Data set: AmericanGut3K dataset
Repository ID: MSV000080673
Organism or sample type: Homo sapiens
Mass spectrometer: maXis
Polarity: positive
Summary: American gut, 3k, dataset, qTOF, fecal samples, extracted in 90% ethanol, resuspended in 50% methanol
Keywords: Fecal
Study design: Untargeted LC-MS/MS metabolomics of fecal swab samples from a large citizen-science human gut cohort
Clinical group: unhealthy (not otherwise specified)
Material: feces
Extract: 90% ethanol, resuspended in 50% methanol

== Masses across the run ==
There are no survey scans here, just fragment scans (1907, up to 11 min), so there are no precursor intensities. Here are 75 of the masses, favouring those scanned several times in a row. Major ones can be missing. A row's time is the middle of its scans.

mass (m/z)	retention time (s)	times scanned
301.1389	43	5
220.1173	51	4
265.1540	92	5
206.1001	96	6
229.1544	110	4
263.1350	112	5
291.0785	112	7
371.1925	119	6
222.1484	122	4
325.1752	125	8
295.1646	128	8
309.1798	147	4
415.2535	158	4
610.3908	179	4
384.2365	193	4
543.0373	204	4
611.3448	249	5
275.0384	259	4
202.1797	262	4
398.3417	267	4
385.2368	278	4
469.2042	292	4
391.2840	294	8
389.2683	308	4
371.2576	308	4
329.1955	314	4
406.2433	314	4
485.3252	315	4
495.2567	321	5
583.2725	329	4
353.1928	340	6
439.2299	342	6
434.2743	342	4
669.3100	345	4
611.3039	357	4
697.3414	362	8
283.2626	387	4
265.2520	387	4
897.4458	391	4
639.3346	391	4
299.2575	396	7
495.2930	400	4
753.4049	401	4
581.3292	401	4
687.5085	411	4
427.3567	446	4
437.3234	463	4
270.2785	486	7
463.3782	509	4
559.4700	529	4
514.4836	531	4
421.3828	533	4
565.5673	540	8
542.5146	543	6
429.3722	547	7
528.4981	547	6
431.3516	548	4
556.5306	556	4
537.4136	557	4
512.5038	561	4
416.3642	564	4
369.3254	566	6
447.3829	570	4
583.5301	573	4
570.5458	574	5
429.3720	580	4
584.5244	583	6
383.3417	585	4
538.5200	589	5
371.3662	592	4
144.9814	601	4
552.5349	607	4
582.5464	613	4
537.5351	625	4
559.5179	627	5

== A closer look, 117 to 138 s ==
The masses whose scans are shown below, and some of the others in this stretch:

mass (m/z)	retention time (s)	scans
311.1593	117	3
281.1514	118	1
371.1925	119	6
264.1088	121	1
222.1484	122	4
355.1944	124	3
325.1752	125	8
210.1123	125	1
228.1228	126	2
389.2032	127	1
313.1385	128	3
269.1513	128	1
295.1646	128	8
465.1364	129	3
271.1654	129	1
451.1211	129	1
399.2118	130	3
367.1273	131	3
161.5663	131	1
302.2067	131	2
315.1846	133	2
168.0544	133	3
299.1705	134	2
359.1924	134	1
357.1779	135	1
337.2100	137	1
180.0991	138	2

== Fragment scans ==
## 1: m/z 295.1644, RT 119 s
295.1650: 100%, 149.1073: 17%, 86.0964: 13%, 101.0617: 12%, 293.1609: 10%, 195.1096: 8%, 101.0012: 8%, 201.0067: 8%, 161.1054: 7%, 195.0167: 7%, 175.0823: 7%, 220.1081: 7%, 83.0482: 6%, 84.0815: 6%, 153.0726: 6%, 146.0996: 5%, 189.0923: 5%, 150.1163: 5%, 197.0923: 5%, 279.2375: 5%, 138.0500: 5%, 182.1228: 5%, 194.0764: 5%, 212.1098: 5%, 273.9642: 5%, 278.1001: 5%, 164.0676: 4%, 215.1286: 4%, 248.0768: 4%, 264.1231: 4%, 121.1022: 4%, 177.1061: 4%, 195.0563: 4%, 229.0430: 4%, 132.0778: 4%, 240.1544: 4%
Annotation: Ion formula probably C15H23N2O4+. This scan alone may not settle the call.

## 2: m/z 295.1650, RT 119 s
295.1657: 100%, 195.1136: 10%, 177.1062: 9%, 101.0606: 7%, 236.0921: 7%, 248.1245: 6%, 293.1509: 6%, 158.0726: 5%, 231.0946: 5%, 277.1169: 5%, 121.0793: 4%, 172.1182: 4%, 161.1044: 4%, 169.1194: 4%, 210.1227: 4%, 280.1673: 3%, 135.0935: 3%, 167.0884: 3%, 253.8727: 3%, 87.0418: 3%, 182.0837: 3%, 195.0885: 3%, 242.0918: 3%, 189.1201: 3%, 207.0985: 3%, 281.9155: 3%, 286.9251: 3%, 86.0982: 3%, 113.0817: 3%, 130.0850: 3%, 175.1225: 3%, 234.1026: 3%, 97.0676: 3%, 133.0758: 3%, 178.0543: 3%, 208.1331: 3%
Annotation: Ion formula probably C15H23N2O4+. This scan alone may not settle the call.

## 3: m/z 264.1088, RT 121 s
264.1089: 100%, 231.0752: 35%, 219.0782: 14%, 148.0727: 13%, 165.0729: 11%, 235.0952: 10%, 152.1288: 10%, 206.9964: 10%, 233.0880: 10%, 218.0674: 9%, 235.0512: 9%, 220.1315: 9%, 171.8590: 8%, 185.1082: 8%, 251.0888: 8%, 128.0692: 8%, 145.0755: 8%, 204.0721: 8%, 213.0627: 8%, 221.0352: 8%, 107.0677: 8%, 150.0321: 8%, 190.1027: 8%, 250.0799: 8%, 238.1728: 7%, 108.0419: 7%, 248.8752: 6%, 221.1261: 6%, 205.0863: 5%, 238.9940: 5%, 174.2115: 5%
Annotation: Precursor loses C2H6O to 218.0674. Small ions: 145.0755 C9H9N2+.

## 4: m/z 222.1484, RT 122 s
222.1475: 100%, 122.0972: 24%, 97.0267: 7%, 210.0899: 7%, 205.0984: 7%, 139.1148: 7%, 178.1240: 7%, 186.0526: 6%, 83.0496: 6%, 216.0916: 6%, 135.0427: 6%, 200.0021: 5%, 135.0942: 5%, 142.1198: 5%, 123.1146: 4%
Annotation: Ion formula probably C13H20NO2+.

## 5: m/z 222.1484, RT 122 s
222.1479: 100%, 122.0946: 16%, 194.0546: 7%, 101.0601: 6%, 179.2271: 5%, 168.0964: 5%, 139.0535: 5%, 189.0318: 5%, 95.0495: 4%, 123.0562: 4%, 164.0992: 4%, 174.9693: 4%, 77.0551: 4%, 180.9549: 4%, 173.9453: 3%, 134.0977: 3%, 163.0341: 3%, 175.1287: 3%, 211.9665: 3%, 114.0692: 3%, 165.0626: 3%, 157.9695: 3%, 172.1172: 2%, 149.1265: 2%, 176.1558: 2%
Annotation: Ion formula probably C13H20NO2+.

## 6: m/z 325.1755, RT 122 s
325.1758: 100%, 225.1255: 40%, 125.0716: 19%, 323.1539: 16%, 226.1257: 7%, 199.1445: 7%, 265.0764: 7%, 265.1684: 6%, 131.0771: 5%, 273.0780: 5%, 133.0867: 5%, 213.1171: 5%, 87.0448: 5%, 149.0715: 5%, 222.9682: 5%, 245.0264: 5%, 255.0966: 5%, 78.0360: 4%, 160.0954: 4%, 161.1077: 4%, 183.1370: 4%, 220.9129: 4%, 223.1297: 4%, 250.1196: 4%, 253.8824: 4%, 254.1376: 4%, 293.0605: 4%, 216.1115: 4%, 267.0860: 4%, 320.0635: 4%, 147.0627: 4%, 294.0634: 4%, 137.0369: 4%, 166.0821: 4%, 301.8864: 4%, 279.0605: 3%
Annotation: Ion formula probably C16H25N2O5+. This scan alone may not settle the call.

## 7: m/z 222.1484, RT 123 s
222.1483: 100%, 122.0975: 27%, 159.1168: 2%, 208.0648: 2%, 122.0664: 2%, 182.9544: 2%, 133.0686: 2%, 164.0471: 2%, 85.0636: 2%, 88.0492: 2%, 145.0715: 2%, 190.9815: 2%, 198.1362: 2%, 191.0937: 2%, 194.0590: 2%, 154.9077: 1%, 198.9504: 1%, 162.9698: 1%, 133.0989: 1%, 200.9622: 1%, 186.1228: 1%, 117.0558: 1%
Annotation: Ion formula probably C13H20NO2+.

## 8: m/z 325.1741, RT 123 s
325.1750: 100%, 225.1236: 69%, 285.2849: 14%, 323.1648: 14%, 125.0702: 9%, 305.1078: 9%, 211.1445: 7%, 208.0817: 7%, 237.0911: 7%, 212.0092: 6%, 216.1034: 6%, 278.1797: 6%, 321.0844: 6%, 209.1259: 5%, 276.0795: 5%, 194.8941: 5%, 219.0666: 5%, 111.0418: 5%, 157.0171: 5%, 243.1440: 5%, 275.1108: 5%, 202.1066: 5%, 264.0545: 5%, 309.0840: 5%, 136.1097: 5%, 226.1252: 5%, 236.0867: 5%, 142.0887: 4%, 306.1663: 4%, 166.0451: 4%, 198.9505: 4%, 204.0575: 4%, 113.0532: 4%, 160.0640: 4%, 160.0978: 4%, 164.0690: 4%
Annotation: Ion formula probably C16H25N2O5+. This scan alone may not settle the call. Estimated probability 0.77.
Assigned peaks: 325.1750 C16H25N2O5+ (precursor) | 225.1236 C11H17N2O3+ | 211.1445 C11H19N2O2+ | 202.1066 C9H16NO4+ | 125.0702 C6H9N2O+

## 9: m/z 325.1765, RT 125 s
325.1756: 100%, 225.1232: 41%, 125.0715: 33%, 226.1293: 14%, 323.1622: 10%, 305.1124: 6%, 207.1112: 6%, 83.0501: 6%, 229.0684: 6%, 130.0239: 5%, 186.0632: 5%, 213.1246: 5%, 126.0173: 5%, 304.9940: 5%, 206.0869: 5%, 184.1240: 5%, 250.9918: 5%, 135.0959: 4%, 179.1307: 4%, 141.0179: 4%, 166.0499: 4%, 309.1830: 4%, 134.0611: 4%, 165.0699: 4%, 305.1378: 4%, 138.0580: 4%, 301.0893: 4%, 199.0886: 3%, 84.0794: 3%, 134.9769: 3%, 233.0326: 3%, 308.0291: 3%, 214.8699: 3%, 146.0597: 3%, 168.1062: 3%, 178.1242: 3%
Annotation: Ion formula probably C16H25N2O5+. This scan alone may not settle the call. Estimated probability 0.80.
Assigned peaks: 325.1756 C16H25N2O5+ (precursor) | 225.1232 C11H17N2O3+ | 207.1112 C11H15N2O2+ | 186.0632 C7H10N2O4+• | 184.1240 C14H16+• | 179.1307 C11H17NO+• | 166.0499 C8H8NO3+ | 165.0699 C13H9+ | 146.0597 C9H8NO+ | 141.0179 C6H5O4+ | 126.0173 C5H4NO3+ | 125.0715 C6H9N2O+

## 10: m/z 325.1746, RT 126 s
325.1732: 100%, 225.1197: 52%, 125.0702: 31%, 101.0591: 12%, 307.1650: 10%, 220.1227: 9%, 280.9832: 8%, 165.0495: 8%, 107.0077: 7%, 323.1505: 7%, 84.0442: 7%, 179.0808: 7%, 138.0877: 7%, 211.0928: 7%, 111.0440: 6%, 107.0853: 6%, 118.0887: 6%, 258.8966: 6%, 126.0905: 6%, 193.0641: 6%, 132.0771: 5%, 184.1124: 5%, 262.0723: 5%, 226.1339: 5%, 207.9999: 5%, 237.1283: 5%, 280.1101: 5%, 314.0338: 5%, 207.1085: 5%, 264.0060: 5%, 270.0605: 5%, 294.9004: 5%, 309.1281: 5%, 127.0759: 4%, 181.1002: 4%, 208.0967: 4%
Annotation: Ion formula probably C16H25N2O5+. This scan alone may not settle the call. Estimated probability 0.81.
Assigned peaks: 325.1732 C16H25N2O5+ (precursor) | 307.1650 C16H23N2O4+ (loss of H2O) | 208.0967 C11H14NO3+ | 193.0641 C14H9O+ | 184.1124 C13H14N+ | 181.1002 C14H13+ | 179.0808 C9H11N2O2+ | 165.0495 C4H9N2O5+ | 126.0905 C7H12NO+ | 125.0702 C6H9N2O+ | 111.0440 C6H7O2+ | 107.0853 C8H11+ | 101.0591 C5H9O2+ | 84.0442 C4H6NO+

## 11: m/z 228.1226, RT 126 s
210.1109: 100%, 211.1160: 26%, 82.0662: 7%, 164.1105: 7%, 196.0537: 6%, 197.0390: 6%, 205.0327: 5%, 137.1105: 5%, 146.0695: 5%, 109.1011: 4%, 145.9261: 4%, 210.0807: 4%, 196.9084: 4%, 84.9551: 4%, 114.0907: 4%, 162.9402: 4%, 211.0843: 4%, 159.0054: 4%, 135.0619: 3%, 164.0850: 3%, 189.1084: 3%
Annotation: [M+H]+ of C11H17NO4; a weak lead is Dimetofrine, CNCC(O)c1cc(OC)c(O)c(OC)c1 or something close to it. Estimated probability 0.63.
Candidates for C11H17NO4 [M+H]+, with the chance of each: Dimetofrine, CNCC(O)c1cc(OC)c(O)c(OC)c1 43% | COc1cc(C(O)CN)cc(OC)c1OC 3% | other 54%
Assigned peaks: 210.1109 C11H16NO3+ (loss of H2O) | 109.1011 C8H13+

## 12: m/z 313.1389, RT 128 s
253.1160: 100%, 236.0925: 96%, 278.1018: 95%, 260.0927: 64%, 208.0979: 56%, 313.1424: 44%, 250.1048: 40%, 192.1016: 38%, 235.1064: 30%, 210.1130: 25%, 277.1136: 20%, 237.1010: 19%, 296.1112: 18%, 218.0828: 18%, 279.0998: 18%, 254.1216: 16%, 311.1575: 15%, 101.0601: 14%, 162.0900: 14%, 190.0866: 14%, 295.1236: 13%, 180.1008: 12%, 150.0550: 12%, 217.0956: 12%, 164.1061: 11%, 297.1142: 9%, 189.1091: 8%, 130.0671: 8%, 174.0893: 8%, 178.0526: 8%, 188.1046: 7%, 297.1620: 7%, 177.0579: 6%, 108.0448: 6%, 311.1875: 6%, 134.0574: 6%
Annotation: C14H21N2O6+; most likely C14H20N2O6 as [M+H]+. No structure assigned. Estimated probability 0.81.
Assigned peaks: 313.1424 C14H21N2O6+ (precursor) | 296.1112 C14H18NO6+ (loss of NH3) | 278.1018 C14H16NO5+ (loss of H2O + NH3) | 260.0927 C14H14NO4+ (loss of 2 H2O + NH3) | 236.0925 C12H14NO4+ (loss of C2H7NO2) | 235.1064 C12H15N2O3+ (loss of C2H6O3) | 217.0956 C12H13N2O2+ | 210.1130 C11H16NO3+ | 192.1016 C11H14NO2+ | 190.0866 C11H12NO2+ | 180.1008 C10H14NO2+ | 164.1061 C10H14NO+ | 162.0900 C10H12NO+ | 150.0550 C8H8NO2+ | 108.0448 C6H6NO+ | 101.0601 C5H9O2+

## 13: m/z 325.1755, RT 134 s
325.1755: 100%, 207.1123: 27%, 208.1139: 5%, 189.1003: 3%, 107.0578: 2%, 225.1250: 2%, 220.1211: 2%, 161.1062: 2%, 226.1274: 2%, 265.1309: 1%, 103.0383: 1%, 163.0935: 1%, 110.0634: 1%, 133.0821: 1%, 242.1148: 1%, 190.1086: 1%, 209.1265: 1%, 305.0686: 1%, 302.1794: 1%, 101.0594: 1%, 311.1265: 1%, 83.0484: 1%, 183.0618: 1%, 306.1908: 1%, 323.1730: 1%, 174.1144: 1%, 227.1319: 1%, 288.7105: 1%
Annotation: C16H25N2O5+; most likely C16H24N2O5 as [M+H]+. No structure assigned. This scan alone may not settle the call. Estimated probability 0.71.
Assigned peaks: 207.1123 C11H15N2O2+ | 161.1062 C10H13N2+

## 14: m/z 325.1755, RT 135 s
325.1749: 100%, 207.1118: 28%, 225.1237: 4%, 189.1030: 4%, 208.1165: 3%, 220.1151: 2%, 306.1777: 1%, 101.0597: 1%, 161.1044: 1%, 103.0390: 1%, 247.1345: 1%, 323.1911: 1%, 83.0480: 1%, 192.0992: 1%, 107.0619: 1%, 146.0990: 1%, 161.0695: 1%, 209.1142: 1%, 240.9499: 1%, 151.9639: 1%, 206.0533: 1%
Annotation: Ion formula probably C16H25N2O5+. This scan alone may not settle the call. Estimated probability 0.72.
Assigned peaks: 325.1749 C16H25N2O5+ (precursor) | 225.1237 C11H17N2O3+ | 207.1118 C11H15N2O2+ | 189.1030 C11H13N2O+

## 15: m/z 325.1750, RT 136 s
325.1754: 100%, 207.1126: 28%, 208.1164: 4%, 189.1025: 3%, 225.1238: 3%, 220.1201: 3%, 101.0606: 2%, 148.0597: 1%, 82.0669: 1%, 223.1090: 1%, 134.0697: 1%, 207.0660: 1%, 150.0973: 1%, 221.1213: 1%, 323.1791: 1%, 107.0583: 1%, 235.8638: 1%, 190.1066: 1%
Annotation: Ion formula probably C16H25N2O5+. This scan alone may not settle the call. Estimated probability 0.67.
Assigned peaks: 325.1754 C16H25N2O5+ (precursor) | 225.1238 C11H17N2O3+ | 207.1126 C11H15N2O2+ | 189.1025 C11H13N2O+

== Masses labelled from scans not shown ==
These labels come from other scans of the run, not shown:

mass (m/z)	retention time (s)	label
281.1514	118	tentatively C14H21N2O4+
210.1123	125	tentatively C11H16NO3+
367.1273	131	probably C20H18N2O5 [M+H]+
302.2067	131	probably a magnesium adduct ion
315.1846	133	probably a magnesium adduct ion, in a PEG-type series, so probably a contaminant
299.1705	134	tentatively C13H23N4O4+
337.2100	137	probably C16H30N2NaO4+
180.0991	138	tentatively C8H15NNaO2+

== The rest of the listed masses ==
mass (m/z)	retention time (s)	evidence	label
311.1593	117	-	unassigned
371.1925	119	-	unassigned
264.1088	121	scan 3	unassigned
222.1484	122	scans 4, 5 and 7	tentatively C13H20NO2+
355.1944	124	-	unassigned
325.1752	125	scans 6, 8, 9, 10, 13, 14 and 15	probably C16H24N2O5 [M+H]+
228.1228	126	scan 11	tentatively Dimetofrine or an isomer, C11H17NO4 [M+H]+
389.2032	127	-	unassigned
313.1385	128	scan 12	probably C14H20N2O6 [M+H]+
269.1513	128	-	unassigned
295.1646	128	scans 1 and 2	tentatively C15H23N2O4+
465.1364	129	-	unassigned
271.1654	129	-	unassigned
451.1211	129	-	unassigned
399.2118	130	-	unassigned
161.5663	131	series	likely an ethoxylated polymer, in a series with steps of C2H4O
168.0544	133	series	likely an ethoxylated polymer, in a series with steps of C2H4O
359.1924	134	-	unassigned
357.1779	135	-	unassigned